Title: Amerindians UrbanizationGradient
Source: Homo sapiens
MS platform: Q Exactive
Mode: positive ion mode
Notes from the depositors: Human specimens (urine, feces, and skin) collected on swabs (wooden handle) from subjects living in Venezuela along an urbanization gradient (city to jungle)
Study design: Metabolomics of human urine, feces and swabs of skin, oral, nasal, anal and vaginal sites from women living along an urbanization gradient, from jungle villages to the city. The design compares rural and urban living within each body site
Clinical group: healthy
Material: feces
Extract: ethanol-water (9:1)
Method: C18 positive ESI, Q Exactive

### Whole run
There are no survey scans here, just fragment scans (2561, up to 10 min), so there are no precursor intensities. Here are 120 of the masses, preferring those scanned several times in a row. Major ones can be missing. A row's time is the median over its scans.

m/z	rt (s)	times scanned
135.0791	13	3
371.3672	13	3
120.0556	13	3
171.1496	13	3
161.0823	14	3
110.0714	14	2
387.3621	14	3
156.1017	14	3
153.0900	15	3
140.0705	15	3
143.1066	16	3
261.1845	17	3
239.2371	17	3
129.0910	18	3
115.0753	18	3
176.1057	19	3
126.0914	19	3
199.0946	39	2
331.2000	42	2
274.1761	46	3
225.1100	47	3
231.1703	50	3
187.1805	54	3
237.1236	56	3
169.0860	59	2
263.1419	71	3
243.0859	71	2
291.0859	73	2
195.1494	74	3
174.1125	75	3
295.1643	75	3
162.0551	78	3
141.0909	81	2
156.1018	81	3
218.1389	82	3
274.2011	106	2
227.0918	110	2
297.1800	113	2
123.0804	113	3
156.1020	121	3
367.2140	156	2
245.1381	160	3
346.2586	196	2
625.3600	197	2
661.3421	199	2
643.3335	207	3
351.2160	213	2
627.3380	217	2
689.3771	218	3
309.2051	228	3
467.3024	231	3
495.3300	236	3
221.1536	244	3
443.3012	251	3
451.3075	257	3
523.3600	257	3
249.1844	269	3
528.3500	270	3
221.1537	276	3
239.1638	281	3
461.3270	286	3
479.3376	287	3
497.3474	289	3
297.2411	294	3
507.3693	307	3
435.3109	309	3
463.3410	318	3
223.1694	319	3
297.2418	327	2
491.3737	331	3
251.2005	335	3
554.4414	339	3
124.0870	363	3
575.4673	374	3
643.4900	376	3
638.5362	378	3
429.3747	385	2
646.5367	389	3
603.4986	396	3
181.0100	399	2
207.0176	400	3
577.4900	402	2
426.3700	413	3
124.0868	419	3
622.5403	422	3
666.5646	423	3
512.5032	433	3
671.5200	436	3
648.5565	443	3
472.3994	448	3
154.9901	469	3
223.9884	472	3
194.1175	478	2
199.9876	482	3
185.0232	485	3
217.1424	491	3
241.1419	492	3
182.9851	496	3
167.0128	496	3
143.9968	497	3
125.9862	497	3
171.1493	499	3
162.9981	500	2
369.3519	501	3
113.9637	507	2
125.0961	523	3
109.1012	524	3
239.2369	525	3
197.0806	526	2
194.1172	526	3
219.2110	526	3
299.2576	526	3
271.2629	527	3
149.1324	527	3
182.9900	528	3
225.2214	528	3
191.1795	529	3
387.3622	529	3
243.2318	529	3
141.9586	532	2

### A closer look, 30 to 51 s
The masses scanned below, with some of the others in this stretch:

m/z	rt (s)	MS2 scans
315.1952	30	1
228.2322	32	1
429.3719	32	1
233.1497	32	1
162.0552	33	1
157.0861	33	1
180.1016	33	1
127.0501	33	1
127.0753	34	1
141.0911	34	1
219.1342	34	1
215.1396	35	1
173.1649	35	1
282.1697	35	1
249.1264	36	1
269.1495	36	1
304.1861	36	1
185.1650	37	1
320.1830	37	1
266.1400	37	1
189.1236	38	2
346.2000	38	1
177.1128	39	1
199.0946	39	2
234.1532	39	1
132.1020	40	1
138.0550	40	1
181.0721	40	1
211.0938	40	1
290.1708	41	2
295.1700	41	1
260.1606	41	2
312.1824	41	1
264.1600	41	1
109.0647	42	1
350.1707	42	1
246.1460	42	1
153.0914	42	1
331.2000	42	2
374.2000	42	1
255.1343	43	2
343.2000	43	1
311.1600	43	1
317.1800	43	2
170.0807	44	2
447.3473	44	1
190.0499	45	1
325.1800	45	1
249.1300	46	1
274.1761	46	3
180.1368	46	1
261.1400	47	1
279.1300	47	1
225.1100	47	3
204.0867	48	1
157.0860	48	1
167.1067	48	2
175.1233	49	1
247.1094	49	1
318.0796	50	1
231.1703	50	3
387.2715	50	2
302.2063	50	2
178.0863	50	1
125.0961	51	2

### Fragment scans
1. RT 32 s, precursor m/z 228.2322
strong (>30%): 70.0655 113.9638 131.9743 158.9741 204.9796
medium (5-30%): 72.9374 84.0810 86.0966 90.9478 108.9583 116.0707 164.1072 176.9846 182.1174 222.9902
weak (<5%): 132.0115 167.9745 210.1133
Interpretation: The ion is C14H30NO+. This scan alone may not settle the call. Some main peaks are unassigned, so the spectrum may be mixed.

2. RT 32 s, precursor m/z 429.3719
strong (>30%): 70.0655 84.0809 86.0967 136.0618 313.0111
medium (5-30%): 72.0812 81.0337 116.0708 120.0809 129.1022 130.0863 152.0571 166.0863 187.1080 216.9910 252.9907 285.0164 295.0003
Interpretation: Small ions: 120.0809 C8H10N+, 116.0708 C5H10NO2+, 86.0967 C5H12N+, 84.0809 C5H10N+, 72.0812 C4H10N+, 70.0655 C4H8N+. No formula scored well. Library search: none.

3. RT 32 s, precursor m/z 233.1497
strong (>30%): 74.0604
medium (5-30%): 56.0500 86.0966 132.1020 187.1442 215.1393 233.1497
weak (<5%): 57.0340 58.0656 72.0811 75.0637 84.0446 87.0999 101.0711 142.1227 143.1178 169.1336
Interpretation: Ion C10H21N2O4+, likely [M+H]+ of C10H20N2O4; structure open. Confidence 0.99. Class: Carboxylic acids and derivatives.
Peak assignments: 56.0500 C3H6N+ (C7H15NO4 lost) | 74.0604 C3H8NO+ (C7H13NO3 lost) | 86.0966 C5H12N+ (C5H9NO4 lost) | 101.0711 C4H9N2O+ (C6H12O3 lost) | 132.1020 C6H14NO2+ (C4H7NO2 lost) | 187.1442 C9H19N2O2+ (CH2O2 lost) | 215.1393 C10H19N2O3+ (H2O lost) | 233.1497 C10H21N2O4+ precursor

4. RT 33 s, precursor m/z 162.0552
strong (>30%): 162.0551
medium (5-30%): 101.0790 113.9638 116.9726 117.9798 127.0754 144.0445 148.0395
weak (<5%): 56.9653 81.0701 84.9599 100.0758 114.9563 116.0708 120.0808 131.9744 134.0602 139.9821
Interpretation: Tentative composition C9H8NO2+.

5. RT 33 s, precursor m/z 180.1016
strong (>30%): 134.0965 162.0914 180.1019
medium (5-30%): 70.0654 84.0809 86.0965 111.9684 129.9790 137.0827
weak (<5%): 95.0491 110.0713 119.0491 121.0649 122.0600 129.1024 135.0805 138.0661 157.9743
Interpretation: Ion C10H14NO2+, likely [M+H]+ of C10H13NO2; structure open. Confidence 0.81.
Peak assignments: 70.0654 C4H8N+ (C6H6O2 lost) | 84.0809 C5H10N+ (C5H4O2 lost) | 95.0491 C6H7O+ (C4H7NO lost) | 119.0491 C8H7O+ (C2H7NO lost) | 121.0649 C8H9O+ (C2H5NO lost) | 122.0600 C7H8NO+ (C3H6O lost) | 134.0965 C9H12N+ (CH2O2 lost) | 135.0805 C9H11O+ (CH3NO lost) | 162.0914 C10H12NO+ (H2O lost) | 180.1019 C10H14NO2+ precursor

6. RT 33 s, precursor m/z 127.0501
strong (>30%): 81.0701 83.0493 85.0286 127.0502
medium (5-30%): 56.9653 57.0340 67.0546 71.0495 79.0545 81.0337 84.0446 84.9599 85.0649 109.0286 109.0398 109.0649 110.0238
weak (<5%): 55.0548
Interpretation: Ion C5H7N2O2+, likely [M+H]+ of C5H6N2O2; structure open.

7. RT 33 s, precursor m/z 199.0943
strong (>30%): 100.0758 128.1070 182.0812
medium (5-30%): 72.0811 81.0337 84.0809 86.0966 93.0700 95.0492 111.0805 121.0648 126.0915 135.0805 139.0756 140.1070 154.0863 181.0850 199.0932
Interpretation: Precursor loses H2O to 181.0850. No formula scored well. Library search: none.

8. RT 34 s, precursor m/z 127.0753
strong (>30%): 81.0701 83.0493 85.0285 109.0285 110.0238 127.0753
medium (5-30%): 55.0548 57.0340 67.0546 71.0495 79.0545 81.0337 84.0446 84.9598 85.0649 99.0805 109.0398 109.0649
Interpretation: The ion is C7H11O2+. Confidence 1.00.
Peak assignments: 55.0548 C4H7+ (C3H4O2 lost) | 57.0340 C3H5O+ (C4H6O lost) | 67.0546 C5H7+ (C2H4O2 lost) | 71.0495 C4H7O+ (C3H4O lost) | 79.0545 C6H7+ (CH4O2 lost) | 81.0337 C5H5O+ (C2H6O lost) | 81.0701 C6H9+ (CH2O2 lost) | 83.0493 C5H7O+ (C2H4O lost) | 85.0285 C4H5O2+ (C3H6 lost) | 85.0649 C5H9O+ (C2H2O lost) | 99.0805 C6H11O+ (CO lost) | 109.0649 C7H9O+ (H2O lost) | 127.0753 C7H11O2+ precursor

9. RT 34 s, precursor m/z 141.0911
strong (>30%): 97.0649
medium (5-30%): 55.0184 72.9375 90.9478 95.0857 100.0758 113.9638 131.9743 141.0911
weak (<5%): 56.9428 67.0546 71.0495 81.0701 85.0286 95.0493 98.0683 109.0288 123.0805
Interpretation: The ion is C8H13O2+. Confidence 0.99.
Peak assignments: 55.0184 C3H3O+ (C5H10O lost) | 81.0701 C6H9+ (C2H4O2 lost) | 95.0857 C7H11+ (CH2O2 lost) | 97.0649 C6H9O+ (C2H4O lost) | 141.0911 C8H13O2+ precursor

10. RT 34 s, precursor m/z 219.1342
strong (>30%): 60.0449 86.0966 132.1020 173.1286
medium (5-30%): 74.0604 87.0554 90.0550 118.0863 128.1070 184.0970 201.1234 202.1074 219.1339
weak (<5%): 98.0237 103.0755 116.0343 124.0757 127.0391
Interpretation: Level 2: Serylleucine | C9H18N2O4 | [M+H]+ | CC(C)CC(NC(=O)C(N)CO)C(=O)O Ambiguous: Ser-Ile (CCC(C)C(NC(=O)C(N)CO)C(=O)O) fits too. Compound class: Organic acids and derivatives > Carboxylic acids and derivatives.
Peak assignments: 60.0449 C2H6NO+ (C7H13NO3 lost) | 86.0966 C5H12N+ (C4H7NO4 lost) | 87.0554 C3H7N2O+ (C6H12O3 lost) | 90.0550 C3H8NO2+ (C6H11NO2 lost) | 128.1070 C7H14NO+ (C2H5NO3 lost) | 132.1020 C6H14NO2+ (C3H5NO2 lost) | 173.1286 C8H17N2O2+ (CH2O2 lost) | 184.0970 C9H14NO3+ (H2O + NH3 lost) | 201.1234 C9H17N2O3+ (H2O lost) | 202.1074 C9H16NO4+ (NH3 lost) | 219.1339 C9H19N2O4+ precursor

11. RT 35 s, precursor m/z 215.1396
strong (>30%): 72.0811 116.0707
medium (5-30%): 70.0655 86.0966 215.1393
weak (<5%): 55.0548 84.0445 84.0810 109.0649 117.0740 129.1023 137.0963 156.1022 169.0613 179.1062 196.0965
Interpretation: Elutes with scan 3, and together they fit one molecule, C10H20N2O4, as [M+H]+ there and [M+H-H2O]+ here. Without that clue: Level 2: Valylproline | C10H18N2O3 | [M+H]+ | CC(C)C(N)C(=O)N1CCCC1C(=O)O. Belongs to Organic acids and derivatives / Carboxylic acids and derivatives.
Peak assignments: 55.0548 C4H7+ (C6H12N2O3 lost) | 70.0655 C4H8N+ pyrrolinium (proline/pyrrolidine immonium) | 72.0811 C4H10N+ valine immonium | 84.0445 C4H6NO+ (C6H13NO2 lost) | 84.0810 C5H10N+ (C5H9NO3 lost) | 86.0966 C5H12N+ (C5H7NO3 lost) | 116.0707 C5H10NO2+ (*N1CCCC1C(=O)O) | 129.1023 C6H13N2O+ (C4H6O2 lost) | 215.1393 C10H19N2O3+ precursor

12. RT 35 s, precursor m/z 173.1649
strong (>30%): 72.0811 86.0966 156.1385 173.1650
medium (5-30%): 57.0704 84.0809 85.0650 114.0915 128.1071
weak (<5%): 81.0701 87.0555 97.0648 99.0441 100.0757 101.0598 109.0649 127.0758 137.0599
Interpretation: Ion C9H21N2O+, likely [M+H]+ of C9H20N2O; structure open. Confidence 0.94. Class: Carboximidic acids and derivatives.
Peak assignments: 57.0704 C4H9+ (C5H12N2O lost) | 72.0811 C4H10N+ (C5H11NO lost) | 81.0701 C6H9+ | 84.0809 C5H10N+ (C4H11NO lost) | 85.0650 C5H9O+ (C4H12N2 lost) | 86.0966 C5H12N+ (C4H9NO lost) | 87.0555 C3H7N2O+ (C6H14 lost) | 100.0757 C5H10NO+ (C4H11N lost) | 114.0915 C6H12NO+ (C3H9N lost) | 128.1071 C7H14NO+ (C2H7N lost) | 156.1385 C9H18NO+ (NH3 lost) | 173.1650 C9H21N2O+ precursor

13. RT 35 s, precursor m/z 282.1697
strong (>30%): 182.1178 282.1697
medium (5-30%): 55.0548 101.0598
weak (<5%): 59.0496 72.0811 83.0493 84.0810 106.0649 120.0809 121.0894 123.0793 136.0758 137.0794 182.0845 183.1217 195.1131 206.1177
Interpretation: Ion C15H24NO4+, likely [M+H]+ of C15H23NO4; structure open. This scan alone may not settle the call. Confidence 0.76.
Peak assignments: 55.0548 C4H7+ | 72.0811 C4H10N+ | 83.0493 C5H7O+ (C10H17NO3 lost) | 101.0598 C5H9O2+ (C10H15NO2 lost) | 120.0809 C8H10N+ (C7H14O4 lost) | 136.0758 C8H10NO+ (C7H14O3 lost) | 182.1178 C10H16NO2+ (C5H8O2 lost) | 282.1697 C15H24NO4+ precursor

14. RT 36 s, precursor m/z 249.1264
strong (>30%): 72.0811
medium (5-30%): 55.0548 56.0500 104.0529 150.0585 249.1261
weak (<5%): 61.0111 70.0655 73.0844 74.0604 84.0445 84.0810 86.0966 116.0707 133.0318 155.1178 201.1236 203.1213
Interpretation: [M+H]+ of C10H20N2O3S; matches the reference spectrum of CSCCC(NC(=O)C(N)C(C)C)C(=O)O. Belongs to Carboxylic acids and derivatives.
Peak assignments: 55.0548 C4H7+ (C6H14N2O3S lost) | 56.0500 C3H6N+ (C7H15NO3S lost) | 70.0655 C4H8N+ (C6H13NO3S lost) | 72.0811 C4H10N+ valine immonium | 84.0445 C4H6NO+ (C6H15NO2S lost) | 84.0810 C5H10N+ (C5H11NO3S lost) | 86.0966 C5H12N+ (C5H9NO3S lost) | 104.0529 C4H10NS+ (C6H11NO3 lost) | 133.0318 C5H9O2S+ (*C(CCSC)C(=O)O) | 150.0585 C5H12NO2S+ (*NC(CCSC)C(=O)O) | 155.1178 C8H15N2O+ (C2H6O2S lost) | 201.1236 C9H17N2O3+ (CH4S lost) | 203.1213 C9H19N2OS+ (CH2O2 lost) | 249.1261 C10H21N2O3S+ precursor

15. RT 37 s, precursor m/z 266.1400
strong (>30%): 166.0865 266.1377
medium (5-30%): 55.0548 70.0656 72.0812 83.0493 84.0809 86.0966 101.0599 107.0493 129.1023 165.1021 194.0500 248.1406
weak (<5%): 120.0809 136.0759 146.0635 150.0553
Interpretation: Tentative composition C14H20NO4+. This spectrum alone may not be enough to confirm it. Confidence 0.60.
Peak assignments: 55.0548 C4H7+ | 70.0656 C4H8N+ (C10H12O4 lost) | 72.0812 C4H10N+ (C10H10O4 lost) | 83.0493 C5H7O+ (C9H13NO3 lost) | 84.0809 C5H10N+ (C9H10O4 lost) | 86.0966 C5H12N+ (C9H8O4 lost) | 101.0599 C5H9O2+ (C9H11NO2 lost) | 107.0493 C7H7O+ (C7H13NO3 lost) | 120.0809 C8H10N+ (C6H10O4 lost) | 136.0759 C8H10NO+ (C6H10O3 lost) | 150.0553 C8H8NO2+ (C6H12O2 lost) | 166.0865 C9H12NO2+ (C5H8O2 lost) | 266.1377 C14H20NO4+ precursor

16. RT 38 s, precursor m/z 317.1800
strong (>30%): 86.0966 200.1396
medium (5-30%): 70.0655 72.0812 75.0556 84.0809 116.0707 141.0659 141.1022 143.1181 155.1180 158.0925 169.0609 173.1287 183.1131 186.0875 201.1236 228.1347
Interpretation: Ion C13H25N4O5+, likely [M+H]+ of C13H24N4O5; structure open. Confidence 0.97.
Peak assignments: 70.0655 C4H8N+ | 72.0812 C4H10N+ | 75.0556 C2H7N2O+ | 84.0809 C5H10N+ | 86.0966 C5H12N+ | 116.0707 C5H10NO2+ | 141.0659 C6H9N2O2+ (C7H16N2O3 lost) | 141.1022 C7H13N2O+ (C6H12N2O4 lost) | 143.1181 C7H15N2O+ (C6H10N2O4 lost) | 155.1180 C8H15N2O+ (C5H10N2O4 lost) | 158.0925 C6H12N3O2+ (C7H13NO3 lost) | 169.0609 C7H9N2O3+ (C6H16N2O2 lost) | 173.1287 C8H17N2O2+ (C5H8N2O3 lost) | 183.1131 C9H15N2O2+ (C4H10N2O3 lost) | 186.0875 C7H12N3O3+ (C6H13NO2 lost) | 200.1396 C9H18N3O2+ (C4H7NO3 lost) | 201.1236 C9H17N2O3+ (C4H8N2O2 lost) | 228.1347 C10H18N3O3+ (C3H7NO2 lost)

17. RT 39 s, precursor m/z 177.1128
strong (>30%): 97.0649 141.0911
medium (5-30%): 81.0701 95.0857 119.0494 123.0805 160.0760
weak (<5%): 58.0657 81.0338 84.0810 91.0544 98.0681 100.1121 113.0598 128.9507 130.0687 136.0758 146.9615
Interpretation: Ion C8H17O4+, likely [M+H]+ of C8H16O4; structure open. Confidence 0.95.
Chance of each structure for C8H16O4 [M+H]+: CC(O)C1(O)CCC(O)OC1C (in silico), p=0.18 | 2,3-Dihydropyrenophorolic acid, CC(O)CCC(O)CCC(=O)O, p=0.04 | none of these, p=0.78
Peak assignments: 81.0701 C6H9+ | 95.0857 C7H11+ | 97.0649 C6H9O+ | 123.0805 C8H11O+ (3 H2O lost) | 141.0911 C8H13O2+ (2 H2O lost)

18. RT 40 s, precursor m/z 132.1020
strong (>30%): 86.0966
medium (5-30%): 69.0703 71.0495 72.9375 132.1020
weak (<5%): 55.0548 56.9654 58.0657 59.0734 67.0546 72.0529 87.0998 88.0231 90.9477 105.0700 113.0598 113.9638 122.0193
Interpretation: The ion is C6H14NO2+. Confidence 1.00. Class: Carboxylic acids and derivatives. May be an in-source fragment.
Peak assignments: 69.0703 C5H9+ (CH5NO2 lost) | 71.0495 C4H7O+ (C2H7NO lost) | 86.0966 C5H12N+ (CH2O2 lost) | 132.1020 C6H14NO2+ precursor

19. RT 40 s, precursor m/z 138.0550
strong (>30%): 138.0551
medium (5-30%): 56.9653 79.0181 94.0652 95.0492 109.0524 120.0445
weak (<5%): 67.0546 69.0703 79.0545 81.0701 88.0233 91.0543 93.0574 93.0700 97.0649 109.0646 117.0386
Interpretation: The ion is C7H8NO2+. Confidence 1.00.
Peak assignments: 67.0546 C5H7+ (C2HNO2 lost) | 79.0181 C5H3O+ (C2H5NO lost) | 79.0545 C6H7+ (CHNO2 lost) | 93.0574 C6H7N+• | 94.0652 C6H8N+ (CO2 lost) | 95.0492 C6H7O+ (HNCO lost) | 109.0524 C6H7NO+• | 120.0445 C7H6NO+ (H2O lost) | 138.0551 C7H8NO2+ precursor

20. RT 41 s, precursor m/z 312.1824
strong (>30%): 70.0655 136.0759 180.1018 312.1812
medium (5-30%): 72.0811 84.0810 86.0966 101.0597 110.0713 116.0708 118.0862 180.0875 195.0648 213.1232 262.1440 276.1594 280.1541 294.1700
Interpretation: Formula candidates: C16H26NO5+ 0.54. Under C16H26NO5+: fragment formulas: 294.1700 C16H24NO4+, 280.1541 C15H22NO4+, 276.1594 C16H22NO3+, 262.1440 C15H20NO3+, 195.0648 C10H11O4+, 180.1018 C10H14NO2+, 180.0875 C6H14NO5+, 136.0759 C8H10NO+, 118.0862 C5H12NO2+, 116.0708 C5H10NO2+, 101.0597 C5H9O2+, 86.0966 C5H12N+, 84.0810 C5H10N+, 72.0811 C4H10N+, 70.0655 C4H8N+. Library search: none.

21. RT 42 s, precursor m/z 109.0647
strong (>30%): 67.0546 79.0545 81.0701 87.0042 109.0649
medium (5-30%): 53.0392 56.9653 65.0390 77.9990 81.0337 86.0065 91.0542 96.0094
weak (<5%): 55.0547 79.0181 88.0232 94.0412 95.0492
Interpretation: The ion is C7H9O+. Confidence 1.00.
Peak assignments: 53.0392 C4H5+ (C3H4O lost) | 65.0390 C5H5+ (C2H4O lost) | 67.0546 C5H7+ (C2H2O lost) | 79.0545 C6H7+ (CH2O lost) | 81.0337 C5H5O+ (C2H4 lost) | 81.0701 C6H9+ (CO lost) | 91.0542 C7H7+ (H2O lost) | 109.0649 C7H9O+ precursor

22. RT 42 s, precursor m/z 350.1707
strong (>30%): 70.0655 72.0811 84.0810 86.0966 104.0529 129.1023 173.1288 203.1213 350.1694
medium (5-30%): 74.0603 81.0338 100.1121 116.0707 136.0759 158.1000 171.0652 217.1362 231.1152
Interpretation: Tentative composition C17H24N3O5+. This spectrum alone may not be enough to confirm it. Confidence 0.59.
Chance of each structure for C17H23N3O5 [M+H]+: Pro-Tyr-Ala, CC(NC(=O)C(Cc1ccc(O)cc1)NC(=O)C1CCCN1)C(=O)O, p=0.35 | none of these, p=0.65
Peak assignments: 70.0655 C4H8N+ | 72.0811 C4H10N+ | 74.0603 C3H8NO+ | 81.0338 C5H5O+ | 84.0810 C5H10N+ | 86.0966 C5H12N+ | 100.1121 C6H14N+ | 116.0707 C5H10NO2+ | 129.1023 C6H13N2O+ | 136.0759 C8H10NO+ | 171.0652 C8H11O4+ (C9H13N3O lost) | 173.1288 C8H17N2O2+ (C9H7NO3 lost) | 350.1694 C17H24N3O5+ precursor

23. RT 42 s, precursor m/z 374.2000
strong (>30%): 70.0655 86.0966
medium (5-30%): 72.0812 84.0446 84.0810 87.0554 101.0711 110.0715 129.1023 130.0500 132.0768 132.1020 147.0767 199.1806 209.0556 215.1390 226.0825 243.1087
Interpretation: Small ions: 130.0500 C5H8NO3+, 101.0711 C4H9N2O+, 87.0554 C3H7N2O+, 86.0966 C5H12N+, 84.0810 C5H10N+, 84.0446 C4H6NO+, 72.0812 C4H10N+, 70.0655 C4H8N+. No formula scored well. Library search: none.

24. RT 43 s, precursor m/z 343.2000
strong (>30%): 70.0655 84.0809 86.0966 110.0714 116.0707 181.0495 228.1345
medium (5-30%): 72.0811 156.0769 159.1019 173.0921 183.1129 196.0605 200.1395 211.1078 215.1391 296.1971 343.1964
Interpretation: [M+H]+ of C15H26N4O5; a weak lead is Leu-Asn-Pro, CC(C)CC(N)C(=O)NC(CC(N)=O)C(=O)N1CCCC1C(=O)O or something close to it. Confidence 0.51.
Chance of each structure for C15H26N4O5 [M+H]+: Leu-Asn-Pro, CC(C)CC(N)C(=O)NC(CC(N)=O)C(=O)N1CCCC1C(=O)O, p=0.38 | Ile-Asn-Pro, CCC(C)C(N)C(=O)NC(CC(N)=O)C(=O)N1CCCC1C(=O)O, p=0.07 | none of these, p=0.55
Peak assignments: 70.0655 C4H8N+ | 72.0811 C4H10N+ | 84.0809 C5H10N+ | 86.0966 C5H12N+ | 110.0714 C5H8N3+ | 116.0707 C5H10NO2+ | 156.0769 C6H10N3O2+ (C9H17NO3 lost) | 159.1019 C8H15O3+ (C7H12N4O2 lost) | 173.0921 C7H13N2O3+ (C8H14N2O2 lost) | 181.0495 C9H9O4+ (C6H18N4O lost) | 183.1129 C9H15N2O2+ (C6H12N2O3 lost) | 196.0605 C9H10NO4+ (C6H17N3O lost) | 200.1395 C9H18N3O2+ (C6H9NO3 lost) | 211.1078 C10H15N2O3+ (C5H12N2O2 lost) | 215.1391 C10H19N2O3+ (C5H8N2O2 lost) | 228.1345 C10H18N3O3+ (C5H9NO2 lost) | 343.1964 C15H27N4O5+ precursor

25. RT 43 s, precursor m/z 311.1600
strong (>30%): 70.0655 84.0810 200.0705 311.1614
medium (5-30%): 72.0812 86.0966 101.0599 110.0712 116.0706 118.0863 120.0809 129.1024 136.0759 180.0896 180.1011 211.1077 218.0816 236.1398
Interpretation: Tentative composition C15H23N2O5+. Confidence 0.57.
Peak assignments: 70.0655 C4H8N+ | 72.0812 C4H10N+ | 84.0810 C5H10N+ | 86.0966 C5H12N+ | 101.0599 C5H9O2+ | 116.0706 C5H10NO2+ (C10H13NO3 lost) | 118.0863 C5H12NO2+ (C10H11NO3 lost) | 120.0809 C8H10N+ (C7H13NO5 lost) | 129.1024 C6H13N2O+ (C9H10O4 lost) | 136.0759 C8H10NO+ (C7H13NO4 lost) | 180.0896 C9H12N2O2+• | 180.1011 C10H14NO2+ (C5H9NO3 lost) | 200.0705 C12H10NO2+ | 211.1077 C10H15N2O3+ (C5H8O2 lost) | 218.0816 C12H12NO3+ | 236.1398 C14H20O3+• | 311.1614 C15H23N2O5+ precursor

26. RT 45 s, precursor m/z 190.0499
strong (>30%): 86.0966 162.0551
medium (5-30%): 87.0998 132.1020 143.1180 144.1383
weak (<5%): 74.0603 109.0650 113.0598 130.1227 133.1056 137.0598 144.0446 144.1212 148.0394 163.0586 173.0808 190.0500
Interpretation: Ion C10H8NO3+, likely [M+H]+ of C10H7NO3; structure open. Confidence 0.98. Class: Quinolines and derivatives.
Peak assignments: 162.0551 C9H8NO2+ (CO lost) | 190.0500 C10H8NO3+ precursor

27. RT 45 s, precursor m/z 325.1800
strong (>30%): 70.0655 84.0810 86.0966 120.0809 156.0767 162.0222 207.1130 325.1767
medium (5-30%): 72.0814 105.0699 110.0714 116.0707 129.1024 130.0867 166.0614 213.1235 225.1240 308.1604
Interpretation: Small ions: 130.0867 C6H12NO2+, 120.0809 C8H10N+, 116.0707 C5H10NO2+, 105.0699 C8H9+, 86.0966 C5H12N+, 84.0810 C5H10N+, 72.0814 C4H10N+, 70.0655 C4H8N+. No formula scored well. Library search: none.

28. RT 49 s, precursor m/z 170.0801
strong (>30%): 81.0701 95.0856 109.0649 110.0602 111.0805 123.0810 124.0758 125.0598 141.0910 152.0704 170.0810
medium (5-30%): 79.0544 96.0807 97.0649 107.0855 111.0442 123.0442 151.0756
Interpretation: The ion is C8H12NO3+. Confidence 0.99.
Peak assignments: 79.0544 C6H7+ (C2H5NO3 lost) | 81.0701 C6H9+ (C2H3NO3 lost) | 95.0856 C7H11+ (CHNO3 lost) | 96.0807 C6H10N+ (C2H2O3 lost) | 97.0649 C6H9O+ (C2H3NO2 lost) | 109.0649 C7H9O+ (CH3NO2 lost) | 110.0602 C6H8NO+ (C2H4O2 lost) | 111.0442 C6H7O2+ (C2H5NO lost) | 111.0805 C7H11O+ (CHNO2 lost) | 123.0442 C7H7O2+ (CH5NO lost) | 124.0758 C7H10NO+ (CH2O2 lost) | 125.0598 C7H9O2+ (CH3NO lost) | 152.0704 C8H10NO2+ (H2O lost) | 170.0810 C8H12NO3+ precursor

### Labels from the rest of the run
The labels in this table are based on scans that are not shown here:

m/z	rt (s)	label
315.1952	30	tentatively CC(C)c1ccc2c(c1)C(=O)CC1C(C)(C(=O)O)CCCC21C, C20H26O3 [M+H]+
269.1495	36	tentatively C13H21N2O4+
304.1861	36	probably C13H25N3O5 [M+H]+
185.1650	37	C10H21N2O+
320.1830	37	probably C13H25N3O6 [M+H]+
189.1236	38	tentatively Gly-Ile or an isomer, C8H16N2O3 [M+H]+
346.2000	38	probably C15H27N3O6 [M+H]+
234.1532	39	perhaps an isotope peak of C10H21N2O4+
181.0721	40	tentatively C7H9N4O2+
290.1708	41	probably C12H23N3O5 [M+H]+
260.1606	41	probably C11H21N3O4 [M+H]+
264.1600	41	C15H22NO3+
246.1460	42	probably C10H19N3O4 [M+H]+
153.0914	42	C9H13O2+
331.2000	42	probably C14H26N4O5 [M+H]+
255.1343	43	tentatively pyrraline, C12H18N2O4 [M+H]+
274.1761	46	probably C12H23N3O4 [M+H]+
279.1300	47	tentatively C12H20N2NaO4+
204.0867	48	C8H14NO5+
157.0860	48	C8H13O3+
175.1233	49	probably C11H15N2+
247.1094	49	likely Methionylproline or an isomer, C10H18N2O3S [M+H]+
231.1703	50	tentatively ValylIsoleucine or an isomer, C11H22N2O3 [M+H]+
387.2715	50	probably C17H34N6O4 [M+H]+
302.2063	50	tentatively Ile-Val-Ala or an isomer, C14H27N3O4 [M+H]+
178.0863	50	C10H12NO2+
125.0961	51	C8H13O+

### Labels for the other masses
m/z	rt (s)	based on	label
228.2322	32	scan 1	probably C14H30NO+ (the spectrum may be mixed)
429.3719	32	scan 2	unassigned
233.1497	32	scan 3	probably C10H20N2O4 [M+H]+
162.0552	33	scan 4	tentatively C9H8NO2+
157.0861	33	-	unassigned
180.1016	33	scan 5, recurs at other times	probably C10H13NO2 [M+H]+ (perhaps background, or a peak's tail)
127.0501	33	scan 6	probably C5H6N2O2 [M+H]+
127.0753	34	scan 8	C7H11O2+
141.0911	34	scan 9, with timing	probably [M+H-2H2O]+ of the molecule that gives 177.1128 (C8H16O4)
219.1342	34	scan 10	putatively Serylleucine or an isomer, C9H18N2O4 [M+H]+
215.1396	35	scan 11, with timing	putatively Valylproline, C10H18N2O3 [M+H]+, though it may just be [M+H-H2O]+ of the molecule that gives 233.1497 (C10H20N2O4)
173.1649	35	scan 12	probably C9H20N2O [M+H]+
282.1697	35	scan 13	probably C15H23NO4 [M+H]+
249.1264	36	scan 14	putatively CSCCC(NC(=O)C(N)C(C)C)C(=O)O, C10H20N2O3S [M+H]+
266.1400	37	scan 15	tentatively C14H20NO4+
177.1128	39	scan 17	probably C8H16O4 [M+H]+
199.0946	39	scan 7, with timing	probably [M+Na]+ of the molecule that gives 177.1128 (C8H16O4)
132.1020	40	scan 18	C6H14NO2+
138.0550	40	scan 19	C7H8NO2+
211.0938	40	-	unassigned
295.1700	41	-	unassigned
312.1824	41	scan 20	unassigned
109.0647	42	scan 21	C7H9O+
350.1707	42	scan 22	tentatively C17H24N3O5+
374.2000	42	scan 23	unassigned
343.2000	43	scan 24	tentatively Leu-Asn-Pro or an isomer, C15H26N4O5 [M+H]+
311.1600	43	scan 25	tentatively C15H23N2O5+
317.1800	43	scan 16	probably C13H24N4O5 [M+H]+
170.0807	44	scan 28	C8H12NO3+
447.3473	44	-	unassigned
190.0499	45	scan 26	probably C10H7NO3 [M+H]+
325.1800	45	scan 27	unassigned
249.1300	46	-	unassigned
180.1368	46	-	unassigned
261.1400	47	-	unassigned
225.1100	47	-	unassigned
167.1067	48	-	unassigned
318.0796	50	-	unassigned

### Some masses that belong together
- At 39 s, 3 masses probably come from one molecule, C8H16O4: 177.1128 [M+H]+, 199.0946 [M+Na]+ and 141.0911 [M+H-2H2O]+.